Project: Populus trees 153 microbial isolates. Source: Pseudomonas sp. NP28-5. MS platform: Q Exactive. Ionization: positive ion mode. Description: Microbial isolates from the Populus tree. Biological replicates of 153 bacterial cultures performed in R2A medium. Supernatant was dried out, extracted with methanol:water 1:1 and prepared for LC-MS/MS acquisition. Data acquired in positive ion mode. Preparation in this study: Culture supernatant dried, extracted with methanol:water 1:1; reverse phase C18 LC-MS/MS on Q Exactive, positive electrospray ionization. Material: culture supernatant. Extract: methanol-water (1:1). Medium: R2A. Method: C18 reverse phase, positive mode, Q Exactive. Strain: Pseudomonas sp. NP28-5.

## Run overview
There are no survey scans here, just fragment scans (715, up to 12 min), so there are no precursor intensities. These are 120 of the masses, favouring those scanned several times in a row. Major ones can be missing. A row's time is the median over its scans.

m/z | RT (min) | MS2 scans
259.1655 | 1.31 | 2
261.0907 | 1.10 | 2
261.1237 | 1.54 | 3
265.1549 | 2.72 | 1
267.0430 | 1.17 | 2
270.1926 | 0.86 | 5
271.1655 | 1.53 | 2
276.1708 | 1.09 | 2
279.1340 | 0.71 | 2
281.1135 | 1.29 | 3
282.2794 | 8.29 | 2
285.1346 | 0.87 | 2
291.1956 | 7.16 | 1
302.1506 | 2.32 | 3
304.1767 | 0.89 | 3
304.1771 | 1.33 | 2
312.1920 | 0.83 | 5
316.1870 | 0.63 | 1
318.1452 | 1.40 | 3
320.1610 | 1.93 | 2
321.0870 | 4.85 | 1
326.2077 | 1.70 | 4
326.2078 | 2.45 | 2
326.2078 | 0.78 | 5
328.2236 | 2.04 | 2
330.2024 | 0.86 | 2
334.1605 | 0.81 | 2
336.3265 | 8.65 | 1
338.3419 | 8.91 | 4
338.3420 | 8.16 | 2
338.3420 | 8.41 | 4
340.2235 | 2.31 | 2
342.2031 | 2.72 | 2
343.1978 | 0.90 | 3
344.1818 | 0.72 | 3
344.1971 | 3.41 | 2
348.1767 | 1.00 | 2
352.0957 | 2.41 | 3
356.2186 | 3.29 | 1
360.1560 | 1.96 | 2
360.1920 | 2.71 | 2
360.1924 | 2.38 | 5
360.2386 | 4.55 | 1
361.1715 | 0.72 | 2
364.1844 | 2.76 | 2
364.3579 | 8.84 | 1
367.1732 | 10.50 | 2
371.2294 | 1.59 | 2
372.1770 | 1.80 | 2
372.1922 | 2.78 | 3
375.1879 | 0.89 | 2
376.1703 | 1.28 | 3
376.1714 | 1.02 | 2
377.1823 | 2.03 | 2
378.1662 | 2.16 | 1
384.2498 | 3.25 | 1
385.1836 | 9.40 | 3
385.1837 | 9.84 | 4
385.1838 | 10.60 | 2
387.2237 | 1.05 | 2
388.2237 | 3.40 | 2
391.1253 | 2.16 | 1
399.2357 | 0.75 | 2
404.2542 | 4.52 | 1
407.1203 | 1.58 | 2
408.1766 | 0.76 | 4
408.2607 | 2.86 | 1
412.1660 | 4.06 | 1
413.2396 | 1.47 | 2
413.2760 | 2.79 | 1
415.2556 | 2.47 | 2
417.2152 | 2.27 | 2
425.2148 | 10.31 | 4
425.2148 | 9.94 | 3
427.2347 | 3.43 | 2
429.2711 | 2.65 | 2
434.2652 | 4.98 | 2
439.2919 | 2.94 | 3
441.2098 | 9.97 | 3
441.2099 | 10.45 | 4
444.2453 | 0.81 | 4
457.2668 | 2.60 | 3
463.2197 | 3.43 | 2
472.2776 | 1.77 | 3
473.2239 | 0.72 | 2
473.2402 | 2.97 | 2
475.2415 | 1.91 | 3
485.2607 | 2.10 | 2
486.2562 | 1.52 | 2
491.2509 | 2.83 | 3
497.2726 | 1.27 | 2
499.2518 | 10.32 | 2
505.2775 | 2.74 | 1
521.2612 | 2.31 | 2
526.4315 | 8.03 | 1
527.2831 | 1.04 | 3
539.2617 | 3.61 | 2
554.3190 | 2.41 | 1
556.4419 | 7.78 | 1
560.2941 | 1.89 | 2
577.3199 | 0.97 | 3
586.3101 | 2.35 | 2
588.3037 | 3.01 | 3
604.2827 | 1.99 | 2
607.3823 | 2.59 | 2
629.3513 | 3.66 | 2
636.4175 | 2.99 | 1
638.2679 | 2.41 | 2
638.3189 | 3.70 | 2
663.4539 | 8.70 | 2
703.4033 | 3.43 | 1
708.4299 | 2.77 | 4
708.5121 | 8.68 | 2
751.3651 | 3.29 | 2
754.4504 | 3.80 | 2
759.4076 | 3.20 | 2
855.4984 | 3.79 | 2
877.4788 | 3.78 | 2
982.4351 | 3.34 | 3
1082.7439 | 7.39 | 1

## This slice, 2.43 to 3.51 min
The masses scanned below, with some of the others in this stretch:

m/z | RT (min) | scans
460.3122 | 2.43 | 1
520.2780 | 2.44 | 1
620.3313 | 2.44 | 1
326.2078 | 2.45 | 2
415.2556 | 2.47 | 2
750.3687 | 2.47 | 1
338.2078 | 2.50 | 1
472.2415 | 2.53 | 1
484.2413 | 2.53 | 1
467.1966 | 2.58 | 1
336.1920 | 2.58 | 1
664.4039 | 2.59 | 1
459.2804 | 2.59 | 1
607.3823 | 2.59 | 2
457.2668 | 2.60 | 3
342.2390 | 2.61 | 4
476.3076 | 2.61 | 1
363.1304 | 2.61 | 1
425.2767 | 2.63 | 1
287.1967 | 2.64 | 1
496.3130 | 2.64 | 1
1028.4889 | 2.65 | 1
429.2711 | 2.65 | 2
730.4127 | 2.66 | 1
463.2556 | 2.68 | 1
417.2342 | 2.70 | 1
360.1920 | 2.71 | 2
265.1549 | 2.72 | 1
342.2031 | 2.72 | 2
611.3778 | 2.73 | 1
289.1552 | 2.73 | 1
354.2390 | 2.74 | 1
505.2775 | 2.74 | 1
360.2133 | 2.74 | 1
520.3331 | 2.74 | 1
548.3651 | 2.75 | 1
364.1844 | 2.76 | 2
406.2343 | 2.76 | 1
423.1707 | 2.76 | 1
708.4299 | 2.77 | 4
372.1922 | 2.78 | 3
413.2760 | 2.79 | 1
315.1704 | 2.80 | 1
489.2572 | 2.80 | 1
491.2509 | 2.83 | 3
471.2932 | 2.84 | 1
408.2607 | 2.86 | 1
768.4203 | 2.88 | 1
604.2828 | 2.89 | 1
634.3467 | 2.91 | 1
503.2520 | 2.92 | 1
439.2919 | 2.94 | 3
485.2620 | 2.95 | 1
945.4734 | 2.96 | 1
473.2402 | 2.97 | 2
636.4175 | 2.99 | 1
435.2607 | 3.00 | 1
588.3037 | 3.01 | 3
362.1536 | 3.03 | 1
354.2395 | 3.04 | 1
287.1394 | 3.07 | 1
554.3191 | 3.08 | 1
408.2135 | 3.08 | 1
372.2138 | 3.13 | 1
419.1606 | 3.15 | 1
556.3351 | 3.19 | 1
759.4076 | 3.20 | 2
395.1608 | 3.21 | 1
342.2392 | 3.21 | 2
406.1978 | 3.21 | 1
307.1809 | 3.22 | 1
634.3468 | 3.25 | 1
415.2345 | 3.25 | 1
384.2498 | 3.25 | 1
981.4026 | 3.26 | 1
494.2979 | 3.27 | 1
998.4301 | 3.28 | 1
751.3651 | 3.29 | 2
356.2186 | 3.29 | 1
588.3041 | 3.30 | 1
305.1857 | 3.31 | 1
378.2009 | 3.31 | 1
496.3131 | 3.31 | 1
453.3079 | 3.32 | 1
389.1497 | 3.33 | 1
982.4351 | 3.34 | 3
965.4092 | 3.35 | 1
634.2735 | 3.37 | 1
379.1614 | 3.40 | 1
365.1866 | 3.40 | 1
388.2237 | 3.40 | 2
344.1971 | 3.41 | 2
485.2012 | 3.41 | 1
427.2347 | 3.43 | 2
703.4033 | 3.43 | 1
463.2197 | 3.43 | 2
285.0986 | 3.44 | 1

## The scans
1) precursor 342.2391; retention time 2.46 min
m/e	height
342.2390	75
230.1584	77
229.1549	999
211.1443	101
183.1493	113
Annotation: diprotin A, CCC(C)C(N)C(=O)N1CCCC1C(=O)NC(C(=O)O)C(C)CC or a close isomer (C17H31N3O4, [M+H]+).
Ranked candidates for C17H31N3O4 [M+H]+:
  diprotin A, CCC(C)C(N)C(=O)N1CCCC1C(=O)NC(C(=O)O)C(C)CC (0.40)
  Ile-Pro-Leu, CCC(C)C(N)C(=O)N1CCCC1C(=O)NC(CC(C)C)C(=O)O (0.06)
  Leu-Pro-Ile, CCC(C)C(NC(=O)C1CCCN1C(=O)C(N)CC(C)C)C(=O)O (0.05)
  something else (0.49)
Peak assignments:
  342.2390 precursor
  229.1549 C11H21N2O3+ loss of C6H11NO
  211.1443 C11H19N2O2+ loss of C6H13NO2
  183.1493 C10H19N2O+ loss of C7H13NO3

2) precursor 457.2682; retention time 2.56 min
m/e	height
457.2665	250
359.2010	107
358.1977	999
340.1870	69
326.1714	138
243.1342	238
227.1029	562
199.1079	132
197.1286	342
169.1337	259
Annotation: Likely formula C21H36N4O7 ([M+H]+, ion C21H37N4O7+).
Peak assignments:
  457.2665 precursor
  358.1977 C16H28N3O6+ loss of C5H9NO
  340.1870 C16H26N3O5+ loss of C5H11NO2
  326.1714 C15H24N3O5+ loss of C6H13NO2
  243.1342 C11H19N2O4+
  227.1029 C10H15N2O4+
  199.1079 C9H15N2O3+
  197.1286 C10H17N2O2+
  169.1337 C9H17N2O+

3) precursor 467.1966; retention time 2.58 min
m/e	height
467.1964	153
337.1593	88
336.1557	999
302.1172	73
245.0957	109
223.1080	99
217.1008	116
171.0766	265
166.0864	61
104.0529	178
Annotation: Likely formula C21H30N4O6S ([M+H]+, ion C21H31N4O6S+). Likely class: Carboxylic acids and derivatives.
Ranked candidates for C21H30N4O6S [M+H]+:
  CSCCC(N)C(=O)N1CC(O)CC1C(=O)NCC(=O)NC(Cc1ccccc1)C(=O)O (in silico) (0.17)
  something else (0.83)
Peak assignments:
  467.1964 precursor
  336.1557 C16H22N3O5+ loss of C5H9NOS
  223.1080 C11H15N2O3+
  171.0766 C7H11N2O3+
  166.0864 C9H12NO2+
  104.0529 C4H10NS+

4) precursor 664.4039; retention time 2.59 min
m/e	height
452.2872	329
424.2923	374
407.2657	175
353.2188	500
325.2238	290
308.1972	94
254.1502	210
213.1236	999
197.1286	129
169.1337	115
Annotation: Likely formula C32H53N7O8 ([M+H]+, ion C32H54N7O8+). Likely class: Polypeptides.
Peak assignments:
  452.2872 C22H38N5O5+
  325.2238 C16H29N4O3+
  308.1972 C16H26N3O3+
  254.1502 C12H20N3O3+
  213.1236 C10H17N2O3+
  197.1286 C10H17N2O2+
  169.1337 C9H17N2O+

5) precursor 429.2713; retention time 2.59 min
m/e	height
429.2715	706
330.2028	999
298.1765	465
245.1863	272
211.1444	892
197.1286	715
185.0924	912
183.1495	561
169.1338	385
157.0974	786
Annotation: Composition C20H37N4O6+; not identified further. Likely class: Polypeptides.
Peak assignments:
  429.2715 precursor
  330.2028 C15H28N3O5+ loss of C5H9NO
  298.1765 C14H24N3O4+ loss of C6H13NO2
  245.1863 C12H25N2O3+ loss of C8H12N2O3
  211.1444 C11H19N2O2+
  197.1286 C10H17N2O2+
  185.0924 C8H13N2O3+
  183.1495 C10H19N2O+
  169.1338 C9H17N2O+
  157.0974 C7H13N2O2+

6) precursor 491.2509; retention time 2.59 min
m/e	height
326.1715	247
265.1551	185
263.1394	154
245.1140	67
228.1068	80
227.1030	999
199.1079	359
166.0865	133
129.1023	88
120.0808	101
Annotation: Likely formula C24H34N4O7 ([M+H]+, ion C24H35N4O7+).
Ranked candidates for C24H34N4O7 [M+H]+:
  CC(C)C(NC(=O)C(CCC(=O)O)NC(=O)C1CCCN1)C(=O)NC(Cc1ccccc1)C(=O)O (in silico) (0.13)
  something else (0.87)
Peak assignments:
  326.1715 C15H24N3O5+ loss of C9H11NO2
  265.1551 C14H21N2O3+
  263.1394 C14H19N2O3+
  245.1140 C10H17N2O5+
  227.1030 C10H15N2O4+
  199.1079 C9H15N2O3+
  166.0865 C9H12NO2+
  120.0808 C8H10N+

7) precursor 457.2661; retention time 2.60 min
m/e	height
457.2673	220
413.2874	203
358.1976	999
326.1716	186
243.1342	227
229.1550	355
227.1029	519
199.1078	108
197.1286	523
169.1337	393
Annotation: Likely formula C21H36N4O7 ([M+H]+, ion C21H37N4O7+).
Peak assignments:
  457.2673 precursor
  358.1976 C16H28N3O6+ loss of C5H9NO
  326.1716 C15H24N3O5+ loss of C6H13NO2
  243.1342 C11H19N2O4+
  229.1550 C11H21N2O3+
  227.1029 C10H15N2O4+
  199.1078 C9H15N2O3+
  197.1286 C10H17N2O2+
  169.1337 C9H17N2O+

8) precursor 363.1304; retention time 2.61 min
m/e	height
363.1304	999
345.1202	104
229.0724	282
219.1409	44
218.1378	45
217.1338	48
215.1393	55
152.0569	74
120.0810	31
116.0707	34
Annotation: Likely formula C16H18N4O6 ([M+H]+, ion C16H19N4O6+). Likely class: Pteridines and derivatives.
Ranked candidates for C16H18N4O6 [M+H]+:
  Cc1ccc2c(c1)nc1c(=O)[nH]c(=O)nc-1n2CC(O)C(O)C(O)CO (0.26)
  Cc1cccc2c1nc1c(=O)[nH]c(=O)nc-1n2CC(O)C(O)C(O)CO (0.21)
  Cn1c(=O)nc2n(CC(O)C(O)C(O)CO)c3ccccc3nc-2c1=O (0.10)
  C=c1nc2c(c(=O)[nH]1)=Nc1ccc(O)cc1N2CC(O)C(O)C(O)CO (0.05)
  something else (0.38)
Peak assignments:
  363.1304 precursor
  345.1202 C16H17N4O5+ loss of H2O
  229.0724 C11H9N4O2+ loss of C5H10O4
  217.1338 C13H17N2O+ loss of C3H2N2O5
  120.0810 C8H10N+
  116.0707 C5H10NO2+

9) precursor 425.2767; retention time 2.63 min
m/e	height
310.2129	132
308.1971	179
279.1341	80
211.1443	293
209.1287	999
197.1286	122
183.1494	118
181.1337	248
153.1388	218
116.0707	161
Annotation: Likely formula C21H36N4O5 ([M+H]+, ion C21H37N4O5+).
Peak assignments:
  310.2129 C16H28N3O3+ loss of C5H9NO2
  308.1971 C16H26N3O3+ loss of C5H11NO2
  279.1341 C14H19N2O4+ loss of C7H18N2O
  211.1443 C11H19N2O2+
  209.1287 C11H17N2O2+
  197.1286 C10H17N2O2+
  183.1494 C10H19N2O+
  181.1337 C10H17N2O+
  153.1388 C9H17N2+
  116.0707 C5H10NO2+

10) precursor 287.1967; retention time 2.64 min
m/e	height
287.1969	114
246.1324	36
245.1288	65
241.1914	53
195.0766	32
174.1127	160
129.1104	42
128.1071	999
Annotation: Likely formula C14H26N2O4 ([M+H]+, ion C14H27N2O4+). Likely class: Carboxylic acids and derivatives.
Peak assignments:
  287.1969 precursor
  241.1914 C13H25N2O2+ loss of CH2O2
  174.1127 C8H16NO3+ loss of C6H11NO
  128.1071 C7H14NO+ loss of C7H13NO3

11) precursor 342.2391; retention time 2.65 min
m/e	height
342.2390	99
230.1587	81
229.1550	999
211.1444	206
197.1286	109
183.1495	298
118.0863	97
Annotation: diprotin A, CCC(C)C(N)C(=O)N1CCCC1C(=O)NC(C(=O)O)C(C)CC or a close isomer (C17H31N3O4, [M+H]+). Likely class: Carboxylic acids and derivatives.
Ranked candidates for C17H31N3O4 [M+H]+:
  diprotin A, CCC(C)C(N)C(=O)N1CCCC1C(=O)NC(C(=O)O)C(C)CC (0.19)
  Leu-Pro-Ile, CCC(C)C(NC(=O)C1CCCN1C(=O)C(N)CC(C)C)C(=O)O (0.07)
  Ile-Pro-Leu, CCC(C)C(N)C(=O)N1CCCC1C(=O)NC(CC(C)C)C(=O)O (0.06)
  Leu-Pro-Leu, CC(C)CC(N)C(=O)N1CCCC1C(=O)NC(CC(C)C)C(=O)O (0.05)
  something else (0.63)
Peak assignments:
  342.2390 precursor
  229.1550 C11H21N2O3+ loss of C6H11NO
  211.1444 C11H19N2O2+ loss of C6H13NO2
  197.1286 C10H17N2O2+ loss of C7H15NO2
  183.1495 C10H19N2O+ loss of C7H13NO3
  118.0863 C5H12NO2+

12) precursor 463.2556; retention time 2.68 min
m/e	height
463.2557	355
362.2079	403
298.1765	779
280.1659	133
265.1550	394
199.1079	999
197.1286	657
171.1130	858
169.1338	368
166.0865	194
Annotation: Likely formula C23H34N4O6 ([M+H]+, ion C23H35N4O6+). Likely class: Polypeptides.
Ranked candidates for C23H34N4O6 [M+H]+:
  CC(C)C(NC(=O)C1CCCN1C(=O)C(N)C(C)O)C(=O)NC(Cc1ccccc1)C(=O)O (in silico) (0.16)
  something else (0.84)
Peak assignments:
  463.2557 precursor
  362.2079 C19H28N3O4+ loss of C4H7NO2
  298.1765 C14H24N3O4+ loss of C9H11NO2
  280.1659 C14H22N3O3+ loss of C9H13NO3
  265.1550 C14H21N2O3+ loss of C9H14N2O3
  199.1079 C9H15N2O3+
  197.1286 C10H17N2O2+
  171.1130 C8H15N2O2+
  169.1338 C9H17N2O+
  166.0865 C9H12NO2+

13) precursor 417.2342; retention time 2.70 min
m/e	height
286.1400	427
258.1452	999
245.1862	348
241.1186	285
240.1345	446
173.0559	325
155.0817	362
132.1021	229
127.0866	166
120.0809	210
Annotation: Likely formula C18H32N4O7 ([M+H]+, ion C18H33N4O7+). Likely class: Polypeptides.
Peak assignments:
  286.1400 C12H20N3O5+ loss of C6H13NO2
  258.1452 C11H20N3O4+ loss of C7H13NO3
  245.1862 C12H25N2O3+ loss of C6H8N2O4
  241.1186 C11H17N2O4+ loss of C7H16N2O3
  240.1345 C11H18N3O3+ loss of C7H15NO4
  173.0559 C6H9N2O4+
  155.0817 C7H11N2O2+
  132.1021 C6H14NO2+
  127.0866 C6H11N2O+
  120.0809 C8H10N+

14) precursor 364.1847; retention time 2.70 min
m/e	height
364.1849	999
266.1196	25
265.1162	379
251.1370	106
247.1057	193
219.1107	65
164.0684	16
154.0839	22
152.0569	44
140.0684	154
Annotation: Likely formula C16H27N3O5 ([M+Na]+, ion C16H27N3NaO5+).
Peak assignments:
  364.1849 precursor
  265.1162 C11H18N2NaO4+ loss of C5H9NO
  251.1370 C11H20N2NaO3+ loss of C5H7NO2
  247.1057 C11H16N2NaO3+ loss of C5H11NO2
  219.1107 C10H16N2NaO2+ loss of C6H11NO3
  164.0684 C7H11NNaO2+
  154.0839 C6H13NNaO2+
  140.0684 C5H11NNaO2+

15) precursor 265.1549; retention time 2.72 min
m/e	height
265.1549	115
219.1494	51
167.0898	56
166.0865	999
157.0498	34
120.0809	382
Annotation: Composition C14H21N2O3+; not identified further. Likely class: Carboxylic acids and derivatives.
Peak assignments:
  265.1549 precursor
  219.1494 C13H19N2O+ loss of CH2O2
  166.0865 C9H12NO2+ loss of C5H9NO
  120.0809 C8H10N+ loss of C6H11NO3

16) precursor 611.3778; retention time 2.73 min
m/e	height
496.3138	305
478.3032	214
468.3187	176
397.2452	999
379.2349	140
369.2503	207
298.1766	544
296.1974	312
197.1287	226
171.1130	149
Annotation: Likely formula C29H50N6O8 ([M+H]+, ion C29H51N6O8+). Likely class: Polypeptides.
Ranked candidates for C29H50N6O8 [M+H]+:
  CC(C)C(NC(=O)C(NC(=O)C1CCCN1C(=O)C(N)C(C)O)C(C)C)C(=O)NC(C(=O)N1CCCC1C(=O)O)C(C)C (in silico) (0.19)
  something else (0.81)
Peak assignments:
  496.3138 C24H42N5O6+ loss of C5H9NO2
  478.3032 C24H40N5O5+ loss of C5H11NO3
  468.3187 C23H42N5O5+ loss of C6H9NO3
  397.2452 C19H33N4O5+
  379.2349 C19H31N4O4+
  369.2503 C18H33N4O4+
  298.1766 C14H24N3O4+
  296.1974 C15H26N3O3+
  197.1287 C10H17N2O2+
  171.1130 C8H15N2O2+

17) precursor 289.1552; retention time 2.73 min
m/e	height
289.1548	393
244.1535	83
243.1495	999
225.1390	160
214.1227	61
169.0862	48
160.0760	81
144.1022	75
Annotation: Likely formula C16H20N2O3 ([M+H]+, ion C16H21N2O3+).
Peak assignments:
  289.1548 precursor
  243.1495 C15H19N2O+ loss of CH2O2
  225.1390 C15H17N2+ loss of CH2O2 + H2O
  214.1227 C14H16NO+ loss of C2H5NO2
  169.0862 C9H13O3+ loss of C7H8N2
  160.0760 C10H10NO+ loss of C6H11NO2
  144.1022 C7H14NO2+ loss of C9H7NO

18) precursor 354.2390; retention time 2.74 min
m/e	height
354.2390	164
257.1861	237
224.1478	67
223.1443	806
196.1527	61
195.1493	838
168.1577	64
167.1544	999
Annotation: Likely formula C18H31N3O4 ([M+H]+, ion C18H32N3O4+). Likely class: Carboxylic acids and derivatives.
Peak assignments:
  354.2390 precursor
  257.1861 C13H25N2O3+ loss of C5H7NO
  223.1443 C12H19N2O2+ loss of C6H13NO2
  195.1493 C11H19N2O+ loss of C7H13NO3
  167.1544 C10H19N2+ loss of C8H13NO4

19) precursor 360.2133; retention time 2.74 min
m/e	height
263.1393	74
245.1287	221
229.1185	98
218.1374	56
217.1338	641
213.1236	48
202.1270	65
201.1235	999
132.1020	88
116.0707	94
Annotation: Likely formula C16H29N3O6 ([M+H]+, ion C16H30N3O6+).
Peak assignments:
  263.1393 C14H19N2O3+
  245.1287 C14H17N2O2+
  229.1185 C10H17N2O4+ loss of C6H13NO2
  217.1338 C13H17N2O+
  213.1236 C10H17N2O3+ loss of C6H13NO3
  201.1235 C9H17N2O3+ loss of C7H13NO3
  132.1020 C6H14NO2+
  116.0707 C5H10NO2+

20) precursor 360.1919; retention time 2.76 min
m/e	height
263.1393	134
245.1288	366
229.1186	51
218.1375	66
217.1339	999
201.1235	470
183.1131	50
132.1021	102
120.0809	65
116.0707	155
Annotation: Likely formula C19H25N3O4 ([M+H]+, ion C19H26N3O4+). Likely class: Polypeptides.
Ranked candidates for C19H25N3O4 [M+H]+:
  Pro-Phe-Pro, O=C(NC(Cc1ccccc1)C(=O)N1CCCC1C(=O)O)C1CCCN1 (0.46)
  Phe-Pro-Pro, NC(Cc1ccccc1)C(=O)N1CCCC1C(=O)N1CCCC1C(=O)O (0.19)
  something else (0.35)
Peak assignments:
  263.1393 C14H19N2O3+ loss of C5H7NO
  245.1288 C14H17N2O2+ loss of C5H9NO2
  229.1186 C10H17N2O4+ loss of C9H9N
  217.1339 C13H17N2O+ loss of C6H9NO3
  201.1235 C9H17N2O3+ loss of C10H9NO
  183.1131 C9H15N2O2+ loss of C10H11NO2
  132.1021 C6H14NO2+
  120.0809 C8H10N+
  116.0707 C5H10NO2+

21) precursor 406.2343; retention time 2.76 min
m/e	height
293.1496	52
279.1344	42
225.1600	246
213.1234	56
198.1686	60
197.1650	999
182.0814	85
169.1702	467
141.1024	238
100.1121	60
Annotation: Likely formula C21H31N3O5 ([M+H]+, ion C21H32N3O5+).
Peak assignments:
  293.1496 C15H21N2O4+ loss of C6H11NO
  279.1344 C14H19N2O4+ loss of C7H13NO
  225.1600 C12H21N2O2+ loss of C9H11NO3
  213.1234 C10H17N2O3+ loss of C11H15NO2
  197.1650 C11H21N2O+
  182.0814 C9H12NO3+
  169.1702 C10H21N2+
  141.1024 C7H13N2O+
  100.1121 C6H14N+

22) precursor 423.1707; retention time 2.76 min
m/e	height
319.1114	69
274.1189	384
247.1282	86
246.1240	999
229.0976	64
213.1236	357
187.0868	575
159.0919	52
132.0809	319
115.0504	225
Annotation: Likely formula C19H26N4O5S ([M+H]+, ion C19H27N4O5S+).
Ranked candidates for C19H26N4O5S [M+H]+:
  CSCCC(NC(=O)C(Cc1c[nH]c2ccccc12)NC(=O)C(N)CO)C(=O)O (0.42)
  something else (0.58)
Peak assignments:
  319.1114 C16H19N2O3S+ loss of C3H8N2O2
  274.1189 C14H16N3O3+ loss of C5H11NO2S
  246.1240 C13H16N3O2+ loss of C6H11NO3S
  213.1236 C10H17N2O3+
  187.0868 C11H11N2O+
  159.0919 C10H11N2+
  132.0809 C9H10N+
  115.0504 C4H7N2O2+

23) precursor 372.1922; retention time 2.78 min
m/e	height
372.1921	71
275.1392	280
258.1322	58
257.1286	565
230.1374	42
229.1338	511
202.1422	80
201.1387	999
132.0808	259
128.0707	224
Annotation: Likely formula C20H25N3O4 ([M+H]+, ion C20H26N3O4+). Likely class: Carboxylic acids and derivatives.
Peak assignments:
  372.1921 precursor
  275.1392 C15H19N2O3+ loss of C5H7NO
  257.1286 C15H17N2O2+ loss of C5H9NO2
  229.1338 C14H17N2O+ loss of C6H9NO3
  201.1387 C13H17N2+ loss of C7H9NO4
  132.0808 C9H10N+
  128.0707 C6H10NO2+

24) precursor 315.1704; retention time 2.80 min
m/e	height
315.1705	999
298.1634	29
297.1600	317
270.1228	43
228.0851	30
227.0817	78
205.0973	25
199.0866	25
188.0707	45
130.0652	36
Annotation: Likely formula C18H22N2O3 ([M+H]+, ion C18H23N2O3+).
Peak assignments:
  315.1705 precursor
  297.1600 C18H21N2O2+ loss of H2O
  227.0817 C13H11N2O2+ loss of C5H12O
  205.0973 C11H13N2O2+ loss of C7H10O
  199.0866 C12H11N2O+ loss of C6H12O2
  188.0707 C11H10NO2+ loss of C7H13NO
  130.0652 C9H8N+ loss of C9H15NO3

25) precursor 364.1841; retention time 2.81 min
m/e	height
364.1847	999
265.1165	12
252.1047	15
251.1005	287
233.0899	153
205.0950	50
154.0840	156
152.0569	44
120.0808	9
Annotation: Likely formula C16H27N3O5 ([M+Na]+, ion C16H27N3NaO5+).
Peak assignments:
  364.1847 precursor
  265.1165 C11H18N2NaO4+ loss of C5H9NO
  251.1005 C10H16N2NaO4+ loss of C6H11NO
  233.0899 C10H14N2NaO3+ loss of C6H13NO2
  205.0950 C9H14N2NaO2+ loss of C7H13NO3
  154.0840 C6H13NNaO2+

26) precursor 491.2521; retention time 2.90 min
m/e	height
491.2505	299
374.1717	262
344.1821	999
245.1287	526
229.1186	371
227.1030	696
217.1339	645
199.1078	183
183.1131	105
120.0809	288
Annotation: Likely formula C24H34N4O7 ([M+H]+, ion C24H35N4O7+). Likely class: Polypeptides.
Ranked candidates for C24H34N4O7 [M+H]+:
  CC(C)C(NC(=O)C(CCC(=O)O)NC(=O)C1CCCN1C(=O)C(N)Cc1ccccc1)C(=O)O (in silico) (0.23)
  something else (0.77)
Peak assignments:
  491.2505 precursor
  374.1717 C19H24N3O5+ loss of C5H11NO2
  344.1821 C15H26N3O6+ loss of C9H9NO
  245.1287 C14H17N2O2+
  229.1186 C10H17N2O4+
  227.1030 C10H15N2O4+
  217.1339 C13H17N2O+
  199.1078 C9H15N2O3+
  183.1131 C9H15N2O2+
  120.0809 C8H10N+

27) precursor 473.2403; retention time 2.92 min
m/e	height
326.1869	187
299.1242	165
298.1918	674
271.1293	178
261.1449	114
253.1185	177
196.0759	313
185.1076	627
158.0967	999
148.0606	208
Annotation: Likely formula C24H32N4O6 ([M+H]+, ion C24H33N4O6+).
Peak assignments:
  326.1869 C19H24N3O2+ loss of C5H9NO4
  299.1242 C13H19N2O6+ loss of C11H14N2
  298.1918 C18H24N3O+ loss of C6H9NO5
  271.1293 C12H19N2O5+
  261.1449 C11H21N2O5+
  253.1185 C12H17N2O4+
  196.0759 C13H10NO+
  185.1076 C12H13N2+
  158.0967 C11H12N+
  148.0606 C5H10NO4+

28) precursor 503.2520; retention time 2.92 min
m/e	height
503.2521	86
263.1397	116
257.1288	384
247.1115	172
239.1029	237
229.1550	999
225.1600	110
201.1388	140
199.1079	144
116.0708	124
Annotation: By mass alone: 116.0708 C5H10NO2+. Candidate ion formulas, none certain: C23H40N2O8P+ 0.42. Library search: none.

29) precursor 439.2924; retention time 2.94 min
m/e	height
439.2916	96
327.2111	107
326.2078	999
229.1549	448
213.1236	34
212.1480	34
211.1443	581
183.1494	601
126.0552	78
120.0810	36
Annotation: Likely formula C22H38N4O5 ([M+H]+, ion C22H39N4O5+). Likely class: Polypeptides.
Ranked candidates for C22H38N4O5 [M+H]+:
  CC(C)CC(N)C(=O)N1CCCC1C(=O)N1CCCC1C(=O)NC(CC(C)C)C(=O)O (0.09)
  CCC(C)C(N)C(=O)N1CCCC1C(=O)N1CCCC1C(=O)NC(CC(C)C)C(=O)O (in silico) (0.07)
  CCC(C)C(NC(=O)C1CCCN1C(=O)C1CCCN1C(=O)C(N)CC(C)C)C(=O)O (in silico) (0.04)
  CCC(C)C(N)C(=O)N1CCCC1C(=O)N1CCCC1C(=O)NC(C(=O)O)C(C)CC (in silico) (0.04)
  something else (0.76)
Peak assignments:
  439.2916 precursor
  326.2078 C16H28N3O4+ loss of C6H11NO
  229.1549 C11H21N2O3+
  211.1443 C11H19N2O2+
  183.1494 C10H19N2O+
  126.0552 C6H8NO2+

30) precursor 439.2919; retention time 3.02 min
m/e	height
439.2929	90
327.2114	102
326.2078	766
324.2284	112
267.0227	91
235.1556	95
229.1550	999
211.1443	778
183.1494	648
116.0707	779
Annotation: Likely formula C22H38N4O5 ([M+H]+, ion C22H39N4O5+). Likely class: Polypeptides.
Ranked candidates for C22H38N4O5 [M+H]+:
  CC(C)CC(N)C(=O)N1CCCC1C(=O)N1CCCC1C(=O)NC(CC(C)C)C(=O)O (0.09)
  CCC(C)C(N)C(=O)N1CCCC1C(=O)N1CCCC1C(=O)NC(CC(C)C)C(=O)O (in silico) (0.07)
  CCC(C)C(NC(=O)C1CCCN1C(=O)C1CCCN1C(=O)C(N)CC(C)C)C(=O)O (in silico) (0.04)
  CCC(C)C(N)C(=O)N1CCCC1C(=O)N1CCCC1C(=O)NC(C(=O)O)C(C)CC (in silico) (0.04)
  something else (0.76)
Peak assignments:
  439.2929 precursor
  326.2078 C16H28N3O4+ loss of C6H11NO
  324.2284 C17H30N3O3+ loss of C5H9NO2
  235.1556 C12H19N4O+
  229.1550 C11H21N2O3+
  211.1443 C11H19N2O2+
  183.1494 C10H19N2O+
  116.0707 C5H10NO2+

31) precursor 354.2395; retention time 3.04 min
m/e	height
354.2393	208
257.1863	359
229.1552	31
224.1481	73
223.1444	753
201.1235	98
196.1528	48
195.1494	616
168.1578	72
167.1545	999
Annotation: Likely formula C18H31N3O4 ([M+H]+, ion C18H32N3O4+). Likely class: Carboxylic acids and derivatives.
Peak assignments:
  354.2393 precursor
  257.1863 C13H25N2O3+ loss of C5H7NO
  223.1444 C12H19N2O2+ loss of C6H13NO2
  201.1235 C9H17N2O3+ loss of C9H15NO
  195.1494 C11H19N2O+ loss of C7H13NO3
  167.1545 C10H19N2+ loss of C8H13NO4

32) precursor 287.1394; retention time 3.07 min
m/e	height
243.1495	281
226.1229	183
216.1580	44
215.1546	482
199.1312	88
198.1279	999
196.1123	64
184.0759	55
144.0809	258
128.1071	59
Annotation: Likely formula C16H18N2O3 ([M+H]+, ion C16H19N2O3+).
Peak assignments:
  243.1495 C15H19N2O+ loss of CO2
  226.1229 C15H16NO+ loss of CH3NO2
  215.1546 C14H19N2+ loss of C2O3
  198.1279 C14H16N+ loss of C2H3NO3
  196.1123 C14H14N+ loss of C2H5NO3
  184.0759 C12H10NO+ loss of C4H9NO2
  144.0809 C10H10N+ loss of C6H9NO3
  128.1071 C7H14NO+ loss of C9H5NO2

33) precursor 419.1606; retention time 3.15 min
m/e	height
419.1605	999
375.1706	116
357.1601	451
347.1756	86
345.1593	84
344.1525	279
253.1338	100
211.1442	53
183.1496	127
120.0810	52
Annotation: Best ion formula, uncertain: C24H23N2O5+. Likely class: Camptothecins.
Ranked candidates for C24H22N2O5 [M+H]+:
  O=C(Cc1ccccc1)NC(C(=O)O)C(O)c1ccc(N=Cc2ccccc2O)cc1 (0.10)
  CCC1(O)C(=O)OCc2c1cc1n(c2=O)Cc2c-1nc1ccc(CO)c3c1c2CCC3 (0.05)
  CCC1(O)C(=O)OCc2c1cc1n(c2=O)Cc2cc3cccc(CCC(C)=O)c3nc2-1 (0.03)
  something else (0.82)
Peak assignments:
  419.1605 precursor
  375.1706 C23H23N2O3+ loss of CO2
  357.1601 C23H21N2O2+ loss of CH2O3
  347.1756 C22H23N2O2+ loss of C2O3
  345.1593 C22H21N2O2+ loss of C2H2O3
  344.1525 C22H20N2O2+•
  253.1338 C16H17N2O+ loss of C8H6O4
  120.0810 C8H10N+

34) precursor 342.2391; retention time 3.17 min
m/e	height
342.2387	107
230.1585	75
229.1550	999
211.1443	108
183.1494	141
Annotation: diprotin A, CCC(C)C(N)C(=O)N1CCCC1C(=O)NC(C(=O)O)C(C)CC or a close isomer (C17H31N3O4, [M+H]+). Likely class: Carboxylic acids and derivatives.
Ranked candidates for C17H31N3O4 [M+H]+:
  diprotin A, CCC(C)C(N)C(=O)N1CCCC1C(=O)NC(C(=O)O)C(C)CC (0.20)
  Leu-Pro-Ile, CCC(C)C(NC(=O)C1CCCN1C(=O)C(N)CC(C)C)C(=O)O (0.07)
  Ile-Pro-Leu, CCC(C)C(N)C(=O)N1CCCC1C(=O)NC(CC(C)C)C(=O)O (0.06)
  Leu-Pro-Leu, CC(C)CC(N)C(=O)N1CCCC1C(=O)NC(CC(C)C)C(=O)O (0.05)
  something else (0.62)
Peak assignments:
  342.2387 precursor
  229.1550 C11H21N2O3+ loss of C6H11NO
  211.1443 C11H19N2O2+ loss of C6H13NO2
  183.1494 C10H19N2O+ loss of C7H13NO3

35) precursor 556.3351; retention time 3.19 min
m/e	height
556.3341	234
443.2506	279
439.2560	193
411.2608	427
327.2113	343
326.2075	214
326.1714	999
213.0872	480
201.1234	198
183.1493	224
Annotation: Likely formula C26H45N5O8 ([M+H]+, ion C26H46N5O8+). Likely class: Polypeptides.
Peak assignments:
  556.3341 precursor
  443.2506 C20H35N4O7+ loss of C6H11NO
  439.2560 C21H35N4O6+ loss of C5H11NO2
  411.2608 C20H35N4O5+ loss of C6H11NO3
  326.2075 C16H28N3O4+
  326.1714 C15H24N3O5+
  213.0872 C9H13N2O4+
  201.1234 C9H17N2O3+
  183.1493 C10H19N2O+

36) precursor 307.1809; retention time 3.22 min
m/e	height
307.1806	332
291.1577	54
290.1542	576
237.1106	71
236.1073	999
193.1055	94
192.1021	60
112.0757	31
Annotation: Best ion formula, uncertain: C20H23N2O+.
Peak assignments:
  307.1806 precursor
  290.1542 C20H20NO+ loss of NH3
  236.1073 C16H14NO+ loss of C4H9N

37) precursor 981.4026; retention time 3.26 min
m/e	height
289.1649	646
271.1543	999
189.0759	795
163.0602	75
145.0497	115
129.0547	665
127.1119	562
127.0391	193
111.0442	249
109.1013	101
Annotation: By mass alone: 163.0602 C6H11O5+, 145.0497 C6H9O4+, 129.0547 C6H9O3+, 127.1119 C8H15O+, 127.0391 C6H7O3+, 111.0442 C6H7O2+, 109.1013 C8H13+. No confident formula. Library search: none.

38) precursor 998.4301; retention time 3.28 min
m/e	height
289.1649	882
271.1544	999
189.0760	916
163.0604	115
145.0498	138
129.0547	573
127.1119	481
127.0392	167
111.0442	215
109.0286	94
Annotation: By mass alone: 163.0604 C6H11O5+, 145.0498 C6H9O4+, 129.0547 C6H9O3+, 127.1119 C8H15O+, 127.0392 C6H7O3+, 111.0442 C6H7O2+, 109.0286 C6H5O2+. No confident formula. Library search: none.

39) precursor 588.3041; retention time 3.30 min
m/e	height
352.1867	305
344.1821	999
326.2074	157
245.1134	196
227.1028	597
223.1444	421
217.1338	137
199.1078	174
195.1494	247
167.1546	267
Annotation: Likely formula C29H41N5O8 ([M+H]+, ion C29H42N5O8+).
Peak assignments:
  352.1867 C17H26N3O5+
  344.1821 C15H26N3O6+
  326.2074 C16H28N3O4+
  245.1134 C10H17N2O5+
  227.1028 C10H15N2O4+
  223.1444 C12H19N2O2+
  217.1338 C13H17N2O+
  199.1078 C9H15N2O3+
  195.1494 C11H19N2O+
  167.1546 C10H19N2+

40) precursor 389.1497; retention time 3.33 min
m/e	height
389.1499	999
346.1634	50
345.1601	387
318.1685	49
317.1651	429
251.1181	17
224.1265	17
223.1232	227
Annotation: Neutral losses: CO2 to 345.1601. Candidate ion formulas, none certain: C23H21N2O4+ 0.75. Top candidate: [M+H]+ of C23H20N2O4. Under C23H21N2O4+: assigned ions: 345.1601 C22H21N2O2+, 317.1651 C21H21N2O+, 223.1232 C15H15N2+. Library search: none.

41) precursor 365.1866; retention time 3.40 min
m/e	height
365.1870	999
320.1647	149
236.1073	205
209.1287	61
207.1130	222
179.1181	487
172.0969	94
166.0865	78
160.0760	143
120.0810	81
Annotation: Neutral losses: CH3NO to 320.1647. Candidate ion formulas, none certain: C22H25N2O3+ 0.56. Top candidate: [M+H]+ of C22H24N2O3. Under C22H25N2O3+: assigned ions: 320.1647 C21H22NO2+, 236.1073 C16H14NO+, 209.1287 C11H17N2O2+, 207.1130 C11H15N2O2+, 179.1181 C10H15N2O+, 172.0969 C8H14NO3+, 166.0865 C9H12NO2+, 160.0760 C10H10NO+, 120.0810 C8H10N+. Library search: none.

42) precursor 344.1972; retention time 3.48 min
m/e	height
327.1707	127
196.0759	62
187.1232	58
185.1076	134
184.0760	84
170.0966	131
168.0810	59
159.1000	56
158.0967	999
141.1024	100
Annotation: Likely formula C19H25N3O3 ([M+H]+, ion C19H26N3O3+). Likely class: Carboxylic acids and derivatives.
Ranked candidates for C19H25N3O3 [M+H]+:
  CCC(C)C(NC(=O)C1Cc2c([nH]c3ccccc23)C(C)N1)C(=O)O (in silico) (0.11)
  CC(C)CC(NC(=O)C1Cc2c([nH]c3ccccc23)C(C)N1)C(=O)O (in silico) (0.03)
  something else (0.86)
Peak assignments:
  327.1707 C19H23N2O3+ loss of NH3
  196.0759 C13H10NO+ loss of C6H16N2O2
  187.1232 C12H15N2+ loss of C7H11NO3
  185.1076 C12H13N2+ loss of C7H13NO3
  184.0760 C12H10NO+ loss of C7H16N2O2
  170.0966 C12H12N+ loss of C7H14N2O3
  168.0810 C12H10N+ loss of C7H16N2O3
  158.0967 C11H12N+ loss of C8H14N2O3
  141.1024 C7H13N2O+

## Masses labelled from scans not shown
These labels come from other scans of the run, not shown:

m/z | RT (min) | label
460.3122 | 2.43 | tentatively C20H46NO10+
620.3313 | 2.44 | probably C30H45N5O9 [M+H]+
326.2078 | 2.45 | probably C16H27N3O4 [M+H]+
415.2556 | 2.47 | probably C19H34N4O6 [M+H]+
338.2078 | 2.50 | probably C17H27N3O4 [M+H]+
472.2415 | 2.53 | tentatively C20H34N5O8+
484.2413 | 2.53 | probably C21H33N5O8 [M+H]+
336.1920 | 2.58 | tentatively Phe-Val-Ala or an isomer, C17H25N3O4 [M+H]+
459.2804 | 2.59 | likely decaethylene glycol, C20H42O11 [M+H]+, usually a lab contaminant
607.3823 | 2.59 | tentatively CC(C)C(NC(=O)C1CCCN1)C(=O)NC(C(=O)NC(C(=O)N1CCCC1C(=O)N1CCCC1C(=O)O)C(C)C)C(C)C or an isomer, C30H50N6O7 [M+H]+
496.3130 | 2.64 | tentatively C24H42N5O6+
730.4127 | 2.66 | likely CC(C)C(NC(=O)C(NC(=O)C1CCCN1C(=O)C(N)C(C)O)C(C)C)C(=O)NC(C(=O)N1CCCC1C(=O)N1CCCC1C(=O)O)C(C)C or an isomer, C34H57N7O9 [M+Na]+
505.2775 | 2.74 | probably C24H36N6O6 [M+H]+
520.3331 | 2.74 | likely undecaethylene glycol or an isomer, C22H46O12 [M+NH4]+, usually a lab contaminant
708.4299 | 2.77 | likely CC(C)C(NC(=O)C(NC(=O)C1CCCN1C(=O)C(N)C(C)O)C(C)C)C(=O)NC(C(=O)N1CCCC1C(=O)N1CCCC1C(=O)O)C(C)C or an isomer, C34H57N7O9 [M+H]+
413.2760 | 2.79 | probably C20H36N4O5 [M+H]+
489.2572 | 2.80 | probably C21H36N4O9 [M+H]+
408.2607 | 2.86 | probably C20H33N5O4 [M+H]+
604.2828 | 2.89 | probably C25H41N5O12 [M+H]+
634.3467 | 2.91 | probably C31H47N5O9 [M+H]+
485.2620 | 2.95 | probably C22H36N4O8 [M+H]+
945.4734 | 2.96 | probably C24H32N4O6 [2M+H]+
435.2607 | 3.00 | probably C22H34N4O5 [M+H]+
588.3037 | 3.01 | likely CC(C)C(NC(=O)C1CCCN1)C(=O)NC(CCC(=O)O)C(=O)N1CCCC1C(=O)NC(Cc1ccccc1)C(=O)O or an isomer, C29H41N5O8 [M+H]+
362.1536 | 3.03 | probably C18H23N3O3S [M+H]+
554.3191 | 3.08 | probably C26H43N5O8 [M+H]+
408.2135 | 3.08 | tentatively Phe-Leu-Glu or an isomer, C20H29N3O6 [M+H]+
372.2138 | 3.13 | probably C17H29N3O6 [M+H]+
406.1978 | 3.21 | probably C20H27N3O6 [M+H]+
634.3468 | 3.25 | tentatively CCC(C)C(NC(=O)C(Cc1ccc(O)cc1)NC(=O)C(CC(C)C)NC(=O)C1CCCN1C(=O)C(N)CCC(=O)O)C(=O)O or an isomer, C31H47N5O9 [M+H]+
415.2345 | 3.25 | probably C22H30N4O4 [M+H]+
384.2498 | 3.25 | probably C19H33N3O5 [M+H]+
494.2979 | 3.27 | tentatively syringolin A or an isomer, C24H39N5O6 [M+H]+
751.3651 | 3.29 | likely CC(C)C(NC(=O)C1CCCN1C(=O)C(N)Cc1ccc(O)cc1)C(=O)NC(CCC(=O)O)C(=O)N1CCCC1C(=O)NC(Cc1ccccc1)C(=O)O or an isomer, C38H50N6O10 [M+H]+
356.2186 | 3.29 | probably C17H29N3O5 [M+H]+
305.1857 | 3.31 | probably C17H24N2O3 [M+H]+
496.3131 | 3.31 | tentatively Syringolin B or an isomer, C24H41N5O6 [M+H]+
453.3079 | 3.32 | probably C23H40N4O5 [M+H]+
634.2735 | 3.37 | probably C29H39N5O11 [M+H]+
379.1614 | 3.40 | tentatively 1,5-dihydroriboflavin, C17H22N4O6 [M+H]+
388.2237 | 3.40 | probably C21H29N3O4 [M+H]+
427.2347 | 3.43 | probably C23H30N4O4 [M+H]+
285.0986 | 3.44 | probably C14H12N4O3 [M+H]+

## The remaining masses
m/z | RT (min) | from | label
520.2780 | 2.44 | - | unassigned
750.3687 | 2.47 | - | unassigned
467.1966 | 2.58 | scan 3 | probably C21H30N4O6S [M+H]+
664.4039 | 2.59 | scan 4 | probably C32H53N7O8 [M+H]+
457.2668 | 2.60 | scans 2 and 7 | probably C21H36N4O7 [M+H]+
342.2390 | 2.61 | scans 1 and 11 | diprotin A or an isomer, C17H31N3O4 [M+H]+
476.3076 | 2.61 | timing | probably [M+NH4]+ of the molecule that gives 459.2804 (likely decaethylene glycol), usually a lab contaminant
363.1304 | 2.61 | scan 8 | probably C16H18N4O6 [M+H]+
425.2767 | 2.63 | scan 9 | probably C21H36N4O5 [M+H]+
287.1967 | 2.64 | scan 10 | probably C14H26N2O4 [M+H]+
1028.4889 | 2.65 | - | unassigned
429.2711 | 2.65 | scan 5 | C20H37N4O6+
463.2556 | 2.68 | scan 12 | probably C23H34N4O6 [M+H]+
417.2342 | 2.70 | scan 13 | probably C18H32N4O7 [M+H]+
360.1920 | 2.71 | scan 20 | probably C19H25N3O4 [M+H]+
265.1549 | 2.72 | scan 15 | C14H21N2O3+
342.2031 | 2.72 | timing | probably [M+H]+ of the molecule that gives 364.1844 (C16H27N3O5)
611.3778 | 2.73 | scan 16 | probably C29H50N6O8 [M+H]+
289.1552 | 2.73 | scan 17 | probably C16H20N2O3 [M+H]+
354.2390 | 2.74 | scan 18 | probably C18H31N3O4 [M+H]+
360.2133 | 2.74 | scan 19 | probably C16H29N3O6 [M+H]+
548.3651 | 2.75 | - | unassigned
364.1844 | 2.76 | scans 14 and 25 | probably C16H27N3O5 [M+Na]+
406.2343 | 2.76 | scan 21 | probably C21H31N3O5 [M+H]+
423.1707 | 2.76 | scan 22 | probably C19H26N4O5S [M+H]+
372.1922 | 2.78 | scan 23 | probably C20H25N3O4 [M+H]+
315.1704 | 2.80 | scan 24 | probably C18H22N2O3 [M+H]+
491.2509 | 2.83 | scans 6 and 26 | probably C24H34N4O7 [M+H]+
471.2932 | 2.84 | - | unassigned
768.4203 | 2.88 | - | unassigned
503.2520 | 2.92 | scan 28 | unassigned
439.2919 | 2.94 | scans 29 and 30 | probably C22H38N4O5 [M+H]+
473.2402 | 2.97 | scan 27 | probably C24H32N4O6 [M+H]+
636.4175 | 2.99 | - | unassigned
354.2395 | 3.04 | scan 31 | probably C18H31N3O4 [M+H]+
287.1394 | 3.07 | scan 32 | probably C16H18N2O3 [M+H]+
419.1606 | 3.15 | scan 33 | tentatively C24H23N2O5+
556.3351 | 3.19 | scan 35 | probably C26H45N5O8 [M+H]+
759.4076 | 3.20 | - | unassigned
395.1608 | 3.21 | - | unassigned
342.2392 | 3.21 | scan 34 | diprotin A or an isomer, C17H31N3O4 [M+H]+
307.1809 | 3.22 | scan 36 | tentatively C20H23N2O+
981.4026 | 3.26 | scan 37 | unassigned
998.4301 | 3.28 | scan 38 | unassigned
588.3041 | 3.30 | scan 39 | probably C29H41N5O8 [M+H]+
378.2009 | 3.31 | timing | probably [M+Na]+ of the molecule that gives 356.2186 (C17H29N3O5)
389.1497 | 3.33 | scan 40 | unassigned
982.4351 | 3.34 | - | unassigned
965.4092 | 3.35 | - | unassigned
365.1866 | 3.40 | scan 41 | unassigned
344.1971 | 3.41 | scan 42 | probably C19H25N3O3 [M+H]+
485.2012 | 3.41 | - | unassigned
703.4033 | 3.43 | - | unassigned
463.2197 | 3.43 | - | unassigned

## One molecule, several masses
- At 2.59 min, 2 masses probably come from one molecule, likely decaethylene glycol (C20H42O11), usually a lab contaminant: 459.2804 [M+H]+ and 476.3076 [M+NH4]+.
- At 2.76 min, 2 masses probably come from one molecule, C16H27N3O5: 364.1844 [M+Na]+ and 342.2031 [M+H]+.
- At 3.29 min, 2 masses probably come from one molecule, C17H29N3O5: 356.2186 [M+H]+ and 378.2009 [M+Na]+.